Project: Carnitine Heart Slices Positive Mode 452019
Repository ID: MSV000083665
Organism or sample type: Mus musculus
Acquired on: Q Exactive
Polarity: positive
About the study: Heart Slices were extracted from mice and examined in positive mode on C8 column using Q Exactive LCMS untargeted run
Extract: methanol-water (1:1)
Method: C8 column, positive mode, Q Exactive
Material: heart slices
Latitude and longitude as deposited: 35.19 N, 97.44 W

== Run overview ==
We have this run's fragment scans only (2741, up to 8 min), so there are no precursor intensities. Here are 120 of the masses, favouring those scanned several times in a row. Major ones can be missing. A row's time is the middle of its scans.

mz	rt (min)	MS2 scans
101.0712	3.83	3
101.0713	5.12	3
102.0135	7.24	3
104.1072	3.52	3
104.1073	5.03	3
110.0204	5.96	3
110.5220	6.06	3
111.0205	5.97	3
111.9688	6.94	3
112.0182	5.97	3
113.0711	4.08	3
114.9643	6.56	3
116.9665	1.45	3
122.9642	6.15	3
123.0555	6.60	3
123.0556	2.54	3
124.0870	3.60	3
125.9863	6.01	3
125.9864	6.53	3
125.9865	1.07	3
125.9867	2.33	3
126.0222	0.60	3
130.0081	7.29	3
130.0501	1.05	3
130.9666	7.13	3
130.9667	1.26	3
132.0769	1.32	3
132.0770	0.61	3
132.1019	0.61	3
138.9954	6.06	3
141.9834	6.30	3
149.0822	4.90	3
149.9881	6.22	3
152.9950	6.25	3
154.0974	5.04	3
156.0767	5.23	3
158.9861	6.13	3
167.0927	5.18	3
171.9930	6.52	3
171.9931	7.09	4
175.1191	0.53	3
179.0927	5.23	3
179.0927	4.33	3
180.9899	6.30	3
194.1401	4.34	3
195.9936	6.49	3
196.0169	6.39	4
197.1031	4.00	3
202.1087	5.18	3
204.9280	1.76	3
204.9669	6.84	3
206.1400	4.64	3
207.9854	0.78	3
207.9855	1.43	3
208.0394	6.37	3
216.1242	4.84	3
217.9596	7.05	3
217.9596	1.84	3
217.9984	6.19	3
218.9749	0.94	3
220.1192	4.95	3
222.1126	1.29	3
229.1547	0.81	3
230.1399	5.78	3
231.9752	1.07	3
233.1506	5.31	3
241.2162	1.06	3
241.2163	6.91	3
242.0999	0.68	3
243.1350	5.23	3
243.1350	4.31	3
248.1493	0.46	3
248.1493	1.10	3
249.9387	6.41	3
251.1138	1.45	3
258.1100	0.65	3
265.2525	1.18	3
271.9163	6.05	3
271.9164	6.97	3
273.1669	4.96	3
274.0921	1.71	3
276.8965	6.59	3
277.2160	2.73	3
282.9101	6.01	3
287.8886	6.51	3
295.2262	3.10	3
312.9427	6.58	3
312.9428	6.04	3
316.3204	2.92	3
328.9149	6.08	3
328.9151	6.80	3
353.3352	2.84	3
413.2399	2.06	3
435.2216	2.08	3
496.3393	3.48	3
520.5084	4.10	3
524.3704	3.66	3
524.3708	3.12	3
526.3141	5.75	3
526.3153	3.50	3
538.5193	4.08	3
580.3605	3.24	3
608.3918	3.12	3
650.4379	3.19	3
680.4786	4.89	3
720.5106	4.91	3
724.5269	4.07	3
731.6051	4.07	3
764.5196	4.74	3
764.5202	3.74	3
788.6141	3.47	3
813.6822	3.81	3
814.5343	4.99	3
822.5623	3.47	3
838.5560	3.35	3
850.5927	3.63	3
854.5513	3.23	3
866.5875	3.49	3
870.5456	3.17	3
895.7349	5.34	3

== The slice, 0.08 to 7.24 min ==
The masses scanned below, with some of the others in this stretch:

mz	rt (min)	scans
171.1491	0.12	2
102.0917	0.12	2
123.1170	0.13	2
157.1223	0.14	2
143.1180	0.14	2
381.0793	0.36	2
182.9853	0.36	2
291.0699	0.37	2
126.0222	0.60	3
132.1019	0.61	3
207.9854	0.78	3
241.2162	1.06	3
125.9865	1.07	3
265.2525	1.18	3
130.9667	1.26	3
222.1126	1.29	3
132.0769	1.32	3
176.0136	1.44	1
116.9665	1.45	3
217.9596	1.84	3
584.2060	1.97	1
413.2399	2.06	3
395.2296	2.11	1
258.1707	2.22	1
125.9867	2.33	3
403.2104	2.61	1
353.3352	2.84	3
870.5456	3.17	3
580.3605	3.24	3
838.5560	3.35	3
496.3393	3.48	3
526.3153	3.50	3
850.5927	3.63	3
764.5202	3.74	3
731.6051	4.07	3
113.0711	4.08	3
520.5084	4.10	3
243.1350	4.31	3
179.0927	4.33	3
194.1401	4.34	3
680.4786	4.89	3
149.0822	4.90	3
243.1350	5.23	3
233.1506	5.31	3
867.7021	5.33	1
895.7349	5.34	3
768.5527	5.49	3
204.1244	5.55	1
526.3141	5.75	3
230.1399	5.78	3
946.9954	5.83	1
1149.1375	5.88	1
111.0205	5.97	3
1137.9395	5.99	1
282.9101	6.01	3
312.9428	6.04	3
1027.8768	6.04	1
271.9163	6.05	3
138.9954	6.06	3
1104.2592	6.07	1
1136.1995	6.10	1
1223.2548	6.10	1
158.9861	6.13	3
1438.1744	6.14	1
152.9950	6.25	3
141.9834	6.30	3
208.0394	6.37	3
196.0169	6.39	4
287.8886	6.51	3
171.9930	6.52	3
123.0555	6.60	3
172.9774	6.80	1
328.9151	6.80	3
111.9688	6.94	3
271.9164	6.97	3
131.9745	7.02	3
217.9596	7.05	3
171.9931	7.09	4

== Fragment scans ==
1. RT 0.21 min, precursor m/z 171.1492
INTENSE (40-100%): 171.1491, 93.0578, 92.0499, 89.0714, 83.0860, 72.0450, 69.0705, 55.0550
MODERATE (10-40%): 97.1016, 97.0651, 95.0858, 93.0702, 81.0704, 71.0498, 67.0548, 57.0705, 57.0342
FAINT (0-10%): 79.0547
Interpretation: Likely formula C9H18N2O ([M+H]+, ion C9H19N2O+). Estimated probability 0.81.
Candidates for C9H18N2O [M+H]+, with the chance of each:
16% 3-Cyclohexyl-1,1-dimethylurea, CN(C)C(=O)NC1CCCCC1
84% other
Peaks:
55.0550 C4H7+
57.0342 C3H5O+
57.0705 C4H9+
67.0548 C5H7+
69.0705 C5H9+
71.0498 C4H7O+
72.0450 C3H6NO+ (C6H13N lost)
79.0547 C6H7+
81.0704 C6H9+ (C3H10N2O lost)
83.0860 C6H11+ (C3H8N2O lost)
89.0714 C3H9N2O+ (C6H10 lost)
92.0499 C6H6N+
93.0578 C6H7N+•
93.0702 C7H9+
95.0858 C7H11+ (C2H8N2O lost)
97.0651 C6H9O+ (C3H10N2 lost)
97.1016 C7H13+ (C2H6N2O lost)
171.1491 precursor

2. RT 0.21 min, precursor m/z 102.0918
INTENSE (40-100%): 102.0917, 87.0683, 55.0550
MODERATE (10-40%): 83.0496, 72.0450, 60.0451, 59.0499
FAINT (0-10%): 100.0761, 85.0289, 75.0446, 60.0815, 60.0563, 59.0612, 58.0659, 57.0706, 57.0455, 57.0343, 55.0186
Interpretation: Tentative composition C5H12NO+. May be an in-source fragment. Estimated probability 0.80.
Peaks:
55.0186 C3H3O+
55.0550 C4H7+ (CH5NO lost)
57.0343 C3H5O+ (C2H7N lost)
57.0706 C4H9+ (CH3NO lost)
58.0659 C3H8N+ (C2H4O lost)
59.0499 C3H7O+ (C2H5N lost)
60.0451 C2H6NO+ (C3H6 lost)
60.0815 C3H10N+ (C2H2O lost)
72.0450 C3H6NO+ (C2H6 lost)
102.0917 precursor

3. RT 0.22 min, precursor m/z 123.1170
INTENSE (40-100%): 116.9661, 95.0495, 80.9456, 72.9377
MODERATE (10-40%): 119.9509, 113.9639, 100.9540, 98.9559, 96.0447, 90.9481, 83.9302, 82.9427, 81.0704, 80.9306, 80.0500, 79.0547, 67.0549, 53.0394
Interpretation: The ion is C9H15+. This scan alone may not settle the call. Some main peaks are unassigned, so the spectrum may be mixed.

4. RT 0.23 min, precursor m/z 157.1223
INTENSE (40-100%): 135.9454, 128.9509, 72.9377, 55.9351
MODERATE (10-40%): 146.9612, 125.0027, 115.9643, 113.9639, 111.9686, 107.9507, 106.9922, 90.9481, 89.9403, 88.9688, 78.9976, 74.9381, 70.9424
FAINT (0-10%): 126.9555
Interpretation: Tentative composition C9H17O2+. This scan alone may not settle the call. Some main peaks are unassigned, so the spectrum may be mixed.

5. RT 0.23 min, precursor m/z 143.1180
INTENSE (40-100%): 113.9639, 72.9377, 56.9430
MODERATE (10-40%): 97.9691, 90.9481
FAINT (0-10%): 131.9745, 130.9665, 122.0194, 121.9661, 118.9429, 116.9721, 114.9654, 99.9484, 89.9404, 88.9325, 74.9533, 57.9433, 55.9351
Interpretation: Likely inorganic or metal-containing ion. Estimated probability 0.80.

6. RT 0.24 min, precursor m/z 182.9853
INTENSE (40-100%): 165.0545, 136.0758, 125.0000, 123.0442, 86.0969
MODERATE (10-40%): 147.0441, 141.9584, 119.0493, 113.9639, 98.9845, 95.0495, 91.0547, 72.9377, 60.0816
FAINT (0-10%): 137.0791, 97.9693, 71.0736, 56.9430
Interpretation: Reads as iron adduct ion (FeC5H7N2O2+). Estimated probability 0.93.

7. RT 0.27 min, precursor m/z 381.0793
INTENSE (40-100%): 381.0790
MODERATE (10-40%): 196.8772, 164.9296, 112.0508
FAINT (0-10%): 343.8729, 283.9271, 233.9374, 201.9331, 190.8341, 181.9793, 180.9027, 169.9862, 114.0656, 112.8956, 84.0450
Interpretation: Likely inorganic or metal-containing ion. Estimated probability 0.80.

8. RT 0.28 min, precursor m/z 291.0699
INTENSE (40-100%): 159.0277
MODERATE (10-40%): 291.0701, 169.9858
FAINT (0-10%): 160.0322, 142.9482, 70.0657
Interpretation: Likely Inosine, O=c1nc[nH]c2c1ncn2C1OC(CO)C(O)C1O (C10H12N4O5, [M+Na]+). Estimated probability 0.74. Class: Purine nucleosides.
Candidates for C10H12N4O5 [M+Na]+, with the chance of each:
74% Inosine, O=c1nc[nH]c2c1ncn2C1OC(CO)C(O)C1O
4% Allopurinol riboside, OCC1OC(n2ncc3c(O)ncnc32)C(O)C1O
22% other
Peaks:
70.0657 C4H8N+
159.0277 C5H4N4NaO+
291.0701 precursor

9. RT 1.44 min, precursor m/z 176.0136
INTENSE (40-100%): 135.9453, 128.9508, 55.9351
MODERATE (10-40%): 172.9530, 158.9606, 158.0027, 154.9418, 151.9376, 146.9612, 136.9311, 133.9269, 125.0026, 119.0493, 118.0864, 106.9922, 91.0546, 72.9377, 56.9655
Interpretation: Likely inorganic or metal-containing ion. Estimated probability 0.80.

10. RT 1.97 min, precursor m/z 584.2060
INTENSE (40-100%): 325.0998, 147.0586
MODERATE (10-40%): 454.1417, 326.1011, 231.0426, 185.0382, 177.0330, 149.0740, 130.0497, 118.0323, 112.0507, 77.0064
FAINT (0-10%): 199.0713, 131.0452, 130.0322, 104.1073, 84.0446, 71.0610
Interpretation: Likely formula C21H37N5O10S2 ([M+H]+, ion C21H38N5O10S2+). Estimated probability 0.92.
Candidates for C21H37N5O10S2 [M+H]+, with the chance of each:
23% CC(C)(CO)C(O)C(=O)NCCC(=O)NCCSSCC(NC(=O)CCC(N)C(=O)O)C(=O)NCC(=O)O (in silico)
77% other
Peaks:
71.0610 C3H7N2+
77.0064 C2H5OS+
84.0446 C4H6NO+
104.1073 C5H14NO+
112.0507 C4H6N3O+
118.0323 C4H8NOS+
130.0322 C5H8NOS+
130.0497 C5H8NO3+
131.0452 C4H7N2O3+
147.0586 C5H11N2OS+
149.0740 C5H13N2OS+
177.0330 C5H9N2O3S+
199.0713 C8H11N2O4+

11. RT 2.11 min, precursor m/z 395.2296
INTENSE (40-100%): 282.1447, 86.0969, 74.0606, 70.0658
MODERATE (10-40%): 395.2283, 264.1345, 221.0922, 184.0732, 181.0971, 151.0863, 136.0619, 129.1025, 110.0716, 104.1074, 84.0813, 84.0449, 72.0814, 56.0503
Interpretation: Fragments with one fitting formula: 129.1025 C6H13N2O+, 110.0716 C5H8N3+, 104.1074 C5H14NO+, 86.0969 C5H12N+, 84.0813 C5H10N+, 84.0449 C4H6NO+, 74.0606 C3H8NO+, 72.0814 C4H10N+, 70.0658 C4H8N+, 56.0503 C3H6N+. Possible markers: 110.0716 (histidine immonium), 84.0813 (lysine or pipecolate immonium), 84.0449 (glutamate or glutamine fragment).

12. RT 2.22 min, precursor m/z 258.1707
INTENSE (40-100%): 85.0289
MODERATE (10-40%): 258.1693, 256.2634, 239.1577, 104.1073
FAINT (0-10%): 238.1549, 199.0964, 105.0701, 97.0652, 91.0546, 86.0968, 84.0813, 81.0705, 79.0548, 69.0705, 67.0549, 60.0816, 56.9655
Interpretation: Level 3: CAR 6:1 | C13H23NO4 | [M+H]+.
Peaks:
60.0816 C3H10N+
67.0549 C5H7+
69.0705 C5H9+
79.0548 C6H7+
81.0705 C6H9+
84.0813 C5H10N+
85.0289 C4H5O2+
86.0968 C5H12N+
91.0546 C7H7+
97.0652 C6H9O+
104.1073 C5H14NO+
105.0701 C8H9+
199.0964 C10H15O4+ (C3H9N lost)
258.1693 precursor

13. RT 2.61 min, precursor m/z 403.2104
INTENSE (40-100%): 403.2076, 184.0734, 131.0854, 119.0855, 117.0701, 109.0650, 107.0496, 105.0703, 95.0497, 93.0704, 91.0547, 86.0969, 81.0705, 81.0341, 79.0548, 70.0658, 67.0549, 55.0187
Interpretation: Fragments with one fitting formula: 131.0854 C10H11+, 119.0855 C9H11+, 117.0701 C9H9+, 109.0650 C7H9O+, 107.0496 C7H7O+, 105.0703 C8H9+, 95.0497 C6H7O+, 93.0704 C7H9+, 91.0547 C7H7+, 86.0969 C5H12N+, 81.0705 C6H9+, 81.0341 C5H5O+, 79.0548 C6H7+, 70.0658 C4H8N+, 67.0549 C5H7+, 55.0187 C3H3O+. Possible markers: 91.0547 (benzyl or tropylium), 70.0658 (proline immonium).

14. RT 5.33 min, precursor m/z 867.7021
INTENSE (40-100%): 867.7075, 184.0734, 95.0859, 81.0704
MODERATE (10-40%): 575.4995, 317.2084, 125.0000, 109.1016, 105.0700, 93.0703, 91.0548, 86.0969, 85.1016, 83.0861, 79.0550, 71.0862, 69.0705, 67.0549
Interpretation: Fragments with one fitting formula: 109.1016 C8H13+, 105.0700 C8H9+, 95.0859 C7H11+, 93.0703 C7H9+, 91.0548 C7H7+, 86.0969 C5H12N+, 85.1016 C6H13+, 83.0861 C6H11+, 81.0704 C6H9+, 79.0550 C6H7+, 71.0862 C5H11+, 69.0705 C5H9+, 67.0549 C5H7+. Possible markers: 91.0548 (benzyl or tropylium).

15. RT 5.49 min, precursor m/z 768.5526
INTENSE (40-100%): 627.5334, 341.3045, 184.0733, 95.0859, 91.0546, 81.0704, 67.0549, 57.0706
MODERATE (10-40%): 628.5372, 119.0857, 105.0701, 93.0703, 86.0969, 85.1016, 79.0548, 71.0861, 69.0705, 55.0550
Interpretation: The ion is C43H79NO8P+. Estimated probability 0.99. Class: Glycerophospholipids.
Peaks:
55.0550 C4H7+
57.0706 C4H9+
67.0549 C5H7+
69.0705 C5H9+
71.0861 C5H11+
79.0548 C6H7+
81.0704 C6H9+
85.1016 C6H13+
86.0969 C5H12N+
91.0546 C7H7+
93.0703 C7H9+
95.0859 C7H11+
105.0701 C8H9+
119.0857 C9H11+
184.0733 C5H15NO4P+
341.3045 C21H41O3+

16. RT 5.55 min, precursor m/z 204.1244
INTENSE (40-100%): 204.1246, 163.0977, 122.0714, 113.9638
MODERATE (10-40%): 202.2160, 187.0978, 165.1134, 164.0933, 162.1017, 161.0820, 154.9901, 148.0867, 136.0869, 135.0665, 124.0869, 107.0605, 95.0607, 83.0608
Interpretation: The ion is C10H14N5+. This scan alone may not settle the call. Estimated probability 0.90.
Peaks:
83.0608 C4H7N2+
95.0607 C5H7N2+
107.0605 C6H7N2+ (C4H7N3 lost)
122.0714 C6H8N3+ (C4H6N2 lost)
124.0869 C6H10N3+ (C4H4N2 lost)
135.0665 C6H7N4+ (C4H7N lost)
136.0869 C7H10N3+ (C3H4N2 lost)
148.0867 C8H10N3+ (C2H4N2 lost)
161.0820 C8H9N4+ (C2H5N lost)
163.0977 C8H11N4+ (C2H3N lost)
164.0933 C7H10N5+ (C3H4 lost)
165.1134 C8H13N4+ (C2HN lost)
187.0978 C10H11N4+ (NH3 lost)
204.1246 precursor

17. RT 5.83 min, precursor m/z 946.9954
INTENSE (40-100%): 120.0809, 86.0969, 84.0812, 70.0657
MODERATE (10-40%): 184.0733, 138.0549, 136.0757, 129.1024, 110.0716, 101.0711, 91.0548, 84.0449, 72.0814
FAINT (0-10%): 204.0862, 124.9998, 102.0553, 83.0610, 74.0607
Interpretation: Fragments with one fitting formula: 120.0809 C8H10N+, 110.0716 C5H8N3+, 102.0553 C4H8NO2+, 101.0711 C4H9N2O+, 91.0548 C7H7+, 86.0969 C5H12N+, 84.0812 C5H10N+, 84.0449 C4H6NO+, 83.0610 C4H7N2+, 74.0607 C3H8NO+, 72.0814 C4H10N+, 70.0657 C4H8N+. Possible markers: 120.0809 (phenylalanine immonium), 110.0716 (histidine immonium), 84.0812 (lysine or pipecolate immonium).

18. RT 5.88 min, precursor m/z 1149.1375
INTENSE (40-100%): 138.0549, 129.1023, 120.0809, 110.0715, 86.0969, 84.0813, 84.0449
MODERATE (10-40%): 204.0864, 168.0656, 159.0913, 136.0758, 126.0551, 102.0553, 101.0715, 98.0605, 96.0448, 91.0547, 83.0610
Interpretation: Fragments with one fitting formula: 120.0809 C8H10N+, 110.0715 C5H8N3+, 102.0553 C4H8NO2+, 101.0715 C4H9N2O+, 98.0605 C5H8NO+, 96.0448 C5H6NO+, 91.0547 C7H7+, 86.0969 C5H12N+, 84.0813 C5H10N+, 84.0449 C4H6NO+, 83.0610 C4H7N2+. Possible markers: 120.0809 (phenylalanine immonium), 110.0715 (histidine immonium), 84.0813 (lysine or pipecolate immonium).

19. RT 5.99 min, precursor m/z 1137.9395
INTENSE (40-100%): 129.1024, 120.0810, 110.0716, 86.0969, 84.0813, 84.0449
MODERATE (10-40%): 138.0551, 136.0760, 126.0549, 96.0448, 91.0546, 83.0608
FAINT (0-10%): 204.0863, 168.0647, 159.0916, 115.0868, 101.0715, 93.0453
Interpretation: Fragments with one fitting formula: 159.0916 C10H11N2+, 136.0760 C8H10NO+, 120.0810 C8H10N+, 115.0868 C5H11N2O+, 110.0716 C5H8N3+, 101.0715 C4H9N2O+, 96.0448 C5H6NO+, 93.0453 C5H5N2+, 91.0546 C7H7+, 86.0969 C5H12N+, 84.0813 C5H10N+, 84.0449 C4H6NO+, 83.0608 C4H7N2+. Possible markers: 136.0760 (tyrosine immonium), 120.0810 (phenylalanine immonium), 110.0716 (histidine immonium).

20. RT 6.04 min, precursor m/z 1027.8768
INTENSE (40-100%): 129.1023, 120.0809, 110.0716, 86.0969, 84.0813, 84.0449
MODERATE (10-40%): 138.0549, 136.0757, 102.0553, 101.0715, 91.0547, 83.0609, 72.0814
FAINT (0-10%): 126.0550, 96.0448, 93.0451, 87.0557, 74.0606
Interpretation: Fragments with one fitting formula: 120.0809 C8H10N+, 110.0716 C5H8N3+, 102.0553 C4H8NO2+, 101.0715 C4H9N2O+, 96.0448 C5H6NO+, 93.0451 C5H5N2+, 91.0547 C7H7+, 87.0557 C3H7N2O+, 86.0969 C5H12N+, 84.0813 C5H10N+, 84.0449 C4H6NO+, 83.0609 C4H7N2+, 74.0606 C3H8NO+, 72.0814 C4H10N+. Possible markers: 120.0809 (phenylalanine immonium), 110.0716 (histidine immonium), 86.0969 (leucine or isoleucine immonium).

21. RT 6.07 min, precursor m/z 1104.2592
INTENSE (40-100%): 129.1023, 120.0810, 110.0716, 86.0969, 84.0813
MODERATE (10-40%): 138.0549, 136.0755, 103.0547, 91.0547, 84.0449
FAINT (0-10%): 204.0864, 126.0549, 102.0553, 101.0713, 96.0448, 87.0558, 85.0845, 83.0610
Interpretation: Fragments with one fitting formula: 120.0810 C8H10N+, 110.0716 C5H8N3+, 103.0547 C8H7+, 102.0553 C4H8NO2+, 101.0713 C4H9N2O+, 96.0448 C5H6NO+, 91.0547 C7H7+, 87.0558 C3H7N2O+, 86.0969 C5H12N+, 84.0813 C5H10N+, 84.0449 C4H6NO+, 83.0610 C4H7N2+. Possible markers: 120.0810 (phenylalanine immonium), 110.0716 (histidine immonium), 86.0969 (leucine or isoleucine immonium).

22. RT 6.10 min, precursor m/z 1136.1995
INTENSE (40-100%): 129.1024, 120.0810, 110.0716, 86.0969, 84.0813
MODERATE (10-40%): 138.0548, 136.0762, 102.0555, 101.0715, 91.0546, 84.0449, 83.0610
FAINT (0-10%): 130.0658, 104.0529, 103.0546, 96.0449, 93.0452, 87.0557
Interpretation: Fragments with one fitting formula: 136.0762 C8H10NO+, 130.0658 C9H8N+, 120.0810 C8H10N+, 110.0716 C5H8N3+, 103.0546 C8H7+, 102.0555 C4H8NO2+, 101.0715 C4H9N2O+, 96.0449 C5H6NO+, 93.0452 C5H5N2+, 91.0546 C7H7+, 87.0557 C3H7N2O+, 86.0969 C5H12N+, 84.0813 C5H10N+, 84.0449 C4H6NO+, 83.0610 C4H7N2+. Possible markers: 136.0762 (tyrosine immonium), 120.0810 (phenylalanine immonium), 110.0716 (histidine immonium).

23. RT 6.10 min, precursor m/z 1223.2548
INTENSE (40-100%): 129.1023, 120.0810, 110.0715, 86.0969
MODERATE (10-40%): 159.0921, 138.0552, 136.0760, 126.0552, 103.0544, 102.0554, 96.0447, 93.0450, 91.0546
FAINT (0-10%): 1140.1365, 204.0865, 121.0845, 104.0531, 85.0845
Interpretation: Fragments with one fitting formula: 159.0921 C10H11N2+, 138.0552 C7H8NO2+, 136.0760 C8H10NO+, 126.0552 C6H8NO2+, 120.0810 C8H10N+, 110.0715 C5H8N3+, 103.0544 C8H7+, 102.0554 C4H8NO2+, 96.0447 C5H6NO+, 93.0450 C5H5N2+, 91.0546 C7H7+, 86.0969 C5H12N+. Possible markers: 136.0760 (tyrosine immonium), 120.0810 (phenylalanine immonium), 110.0715 (histidine immonium).

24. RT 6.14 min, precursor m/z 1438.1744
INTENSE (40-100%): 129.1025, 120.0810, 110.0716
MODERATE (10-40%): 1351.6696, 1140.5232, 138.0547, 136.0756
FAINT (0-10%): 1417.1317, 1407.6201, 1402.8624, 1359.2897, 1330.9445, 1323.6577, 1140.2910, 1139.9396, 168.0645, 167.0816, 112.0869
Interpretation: Fragments with one fitting formula: 129.1025 C6H13N2O+, 120.0810 C8H10N+, 112.0869 C5H10N3+, 110.0716 C5H8N3+. Possible markers: 120.0810 (phenylalanine immonium), 110.0716 (histidine immonium).

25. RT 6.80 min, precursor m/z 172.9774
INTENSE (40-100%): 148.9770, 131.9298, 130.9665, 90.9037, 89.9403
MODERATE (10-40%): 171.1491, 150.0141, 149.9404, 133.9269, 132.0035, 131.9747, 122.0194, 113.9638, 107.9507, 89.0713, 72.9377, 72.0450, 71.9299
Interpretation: Likely inorganic or metal-containing ion. Estimated probability 0.80.

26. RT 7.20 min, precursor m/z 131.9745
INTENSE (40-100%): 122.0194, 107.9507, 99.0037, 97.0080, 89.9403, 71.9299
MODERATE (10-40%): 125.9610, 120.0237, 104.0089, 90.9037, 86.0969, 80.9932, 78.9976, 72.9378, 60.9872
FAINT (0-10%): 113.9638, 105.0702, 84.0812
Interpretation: Likely inorganic or metal-containing ion. This scan alone may not settle the call. Estimated probability 0.78.

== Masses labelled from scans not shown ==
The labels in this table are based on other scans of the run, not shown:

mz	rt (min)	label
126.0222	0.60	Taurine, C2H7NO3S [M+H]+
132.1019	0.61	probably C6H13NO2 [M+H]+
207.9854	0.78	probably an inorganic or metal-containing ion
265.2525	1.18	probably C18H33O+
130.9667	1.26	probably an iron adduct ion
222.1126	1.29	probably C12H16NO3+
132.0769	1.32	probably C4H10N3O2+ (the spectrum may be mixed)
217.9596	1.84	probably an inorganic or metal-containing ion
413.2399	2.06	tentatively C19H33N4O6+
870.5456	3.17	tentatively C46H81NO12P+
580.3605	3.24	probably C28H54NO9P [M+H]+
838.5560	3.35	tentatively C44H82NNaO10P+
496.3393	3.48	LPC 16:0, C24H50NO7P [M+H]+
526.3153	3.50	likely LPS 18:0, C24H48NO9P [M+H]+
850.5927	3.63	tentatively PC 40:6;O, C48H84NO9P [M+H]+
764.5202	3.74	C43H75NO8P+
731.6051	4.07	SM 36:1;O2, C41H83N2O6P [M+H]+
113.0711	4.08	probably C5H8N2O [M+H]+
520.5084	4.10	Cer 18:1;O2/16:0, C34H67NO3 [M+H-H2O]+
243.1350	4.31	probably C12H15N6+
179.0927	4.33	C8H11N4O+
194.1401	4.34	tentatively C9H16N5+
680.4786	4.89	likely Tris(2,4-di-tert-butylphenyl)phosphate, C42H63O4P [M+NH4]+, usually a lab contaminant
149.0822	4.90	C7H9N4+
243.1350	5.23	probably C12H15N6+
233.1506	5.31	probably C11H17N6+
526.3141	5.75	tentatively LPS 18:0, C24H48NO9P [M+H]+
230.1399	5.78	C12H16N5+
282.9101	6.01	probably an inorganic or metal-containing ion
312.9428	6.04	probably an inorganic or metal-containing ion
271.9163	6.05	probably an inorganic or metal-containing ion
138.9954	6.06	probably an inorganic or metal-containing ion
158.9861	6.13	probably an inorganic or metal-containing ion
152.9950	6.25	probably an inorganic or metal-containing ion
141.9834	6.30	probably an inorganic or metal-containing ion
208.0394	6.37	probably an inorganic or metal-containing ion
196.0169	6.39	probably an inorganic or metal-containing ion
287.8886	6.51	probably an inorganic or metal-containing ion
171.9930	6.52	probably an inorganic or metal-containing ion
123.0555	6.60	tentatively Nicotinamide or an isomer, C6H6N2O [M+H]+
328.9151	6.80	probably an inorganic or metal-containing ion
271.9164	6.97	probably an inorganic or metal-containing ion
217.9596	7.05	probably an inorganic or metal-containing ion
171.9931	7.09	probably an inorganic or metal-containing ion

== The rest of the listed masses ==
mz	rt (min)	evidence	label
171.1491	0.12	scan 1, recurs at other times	probably C9H18N2O [M+H]+ (perhaps background, or a peak's tail)
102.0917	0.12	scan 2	tentatively C5H12NO+
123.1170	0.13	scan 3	probably C9H15+ (the spectrum may be mixed)
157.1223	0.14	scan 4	tentatively C9H17O2+ (the spectrum may be mixed)
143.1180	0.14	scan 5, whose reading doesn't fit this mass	unlabelled
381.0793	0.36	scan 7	probably an inorganic or metal-containing ion
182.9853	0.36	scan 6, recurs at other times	probably an iron adduct ion (perhaps background, or a peak's tail)
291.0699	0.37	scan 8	likely Inosine, C10H12N4O5 [M+Na]+
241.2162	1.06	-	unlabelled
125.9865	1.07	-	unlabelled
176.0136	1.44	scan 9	probably an inorganic or metal-containing ion
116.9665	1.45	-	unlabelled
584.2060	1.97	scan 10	probably C21H37N5O10S2 [M+H]+
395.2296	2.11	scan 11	unlabelled
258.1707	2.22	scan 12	CAR 6:1, C13H23NO4 [M+H]+
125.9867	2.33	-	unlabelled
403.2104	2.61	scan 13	unlabelled
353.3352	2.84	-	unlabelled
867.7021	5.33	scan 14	unlabelled
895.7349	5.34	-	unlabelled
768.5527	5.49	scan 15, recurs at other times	C43H79NO8P+ (perhaps background, or a peak's tail)
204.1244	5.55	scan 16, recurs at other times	probably C10H14N5+ (perhaps background, or a peak's tail)
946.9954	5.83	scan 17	unlabelled
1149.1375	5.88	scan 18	unlabelled
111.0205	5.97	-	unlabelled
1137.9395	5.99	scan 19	unlabelled
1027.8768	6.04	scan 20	unlabelled
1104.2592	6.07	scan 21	unlabelled
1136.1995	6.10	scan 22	unlabelled
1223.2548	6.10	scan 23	unlabelled
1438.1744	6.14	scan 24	unlabelled
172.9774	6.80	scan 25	probably an inorganic or metal-containing ion
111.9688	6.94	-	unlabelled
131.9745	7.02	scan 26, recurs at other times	probably an inorganic or metal-containing ion (perhaps background, or a peak's tail)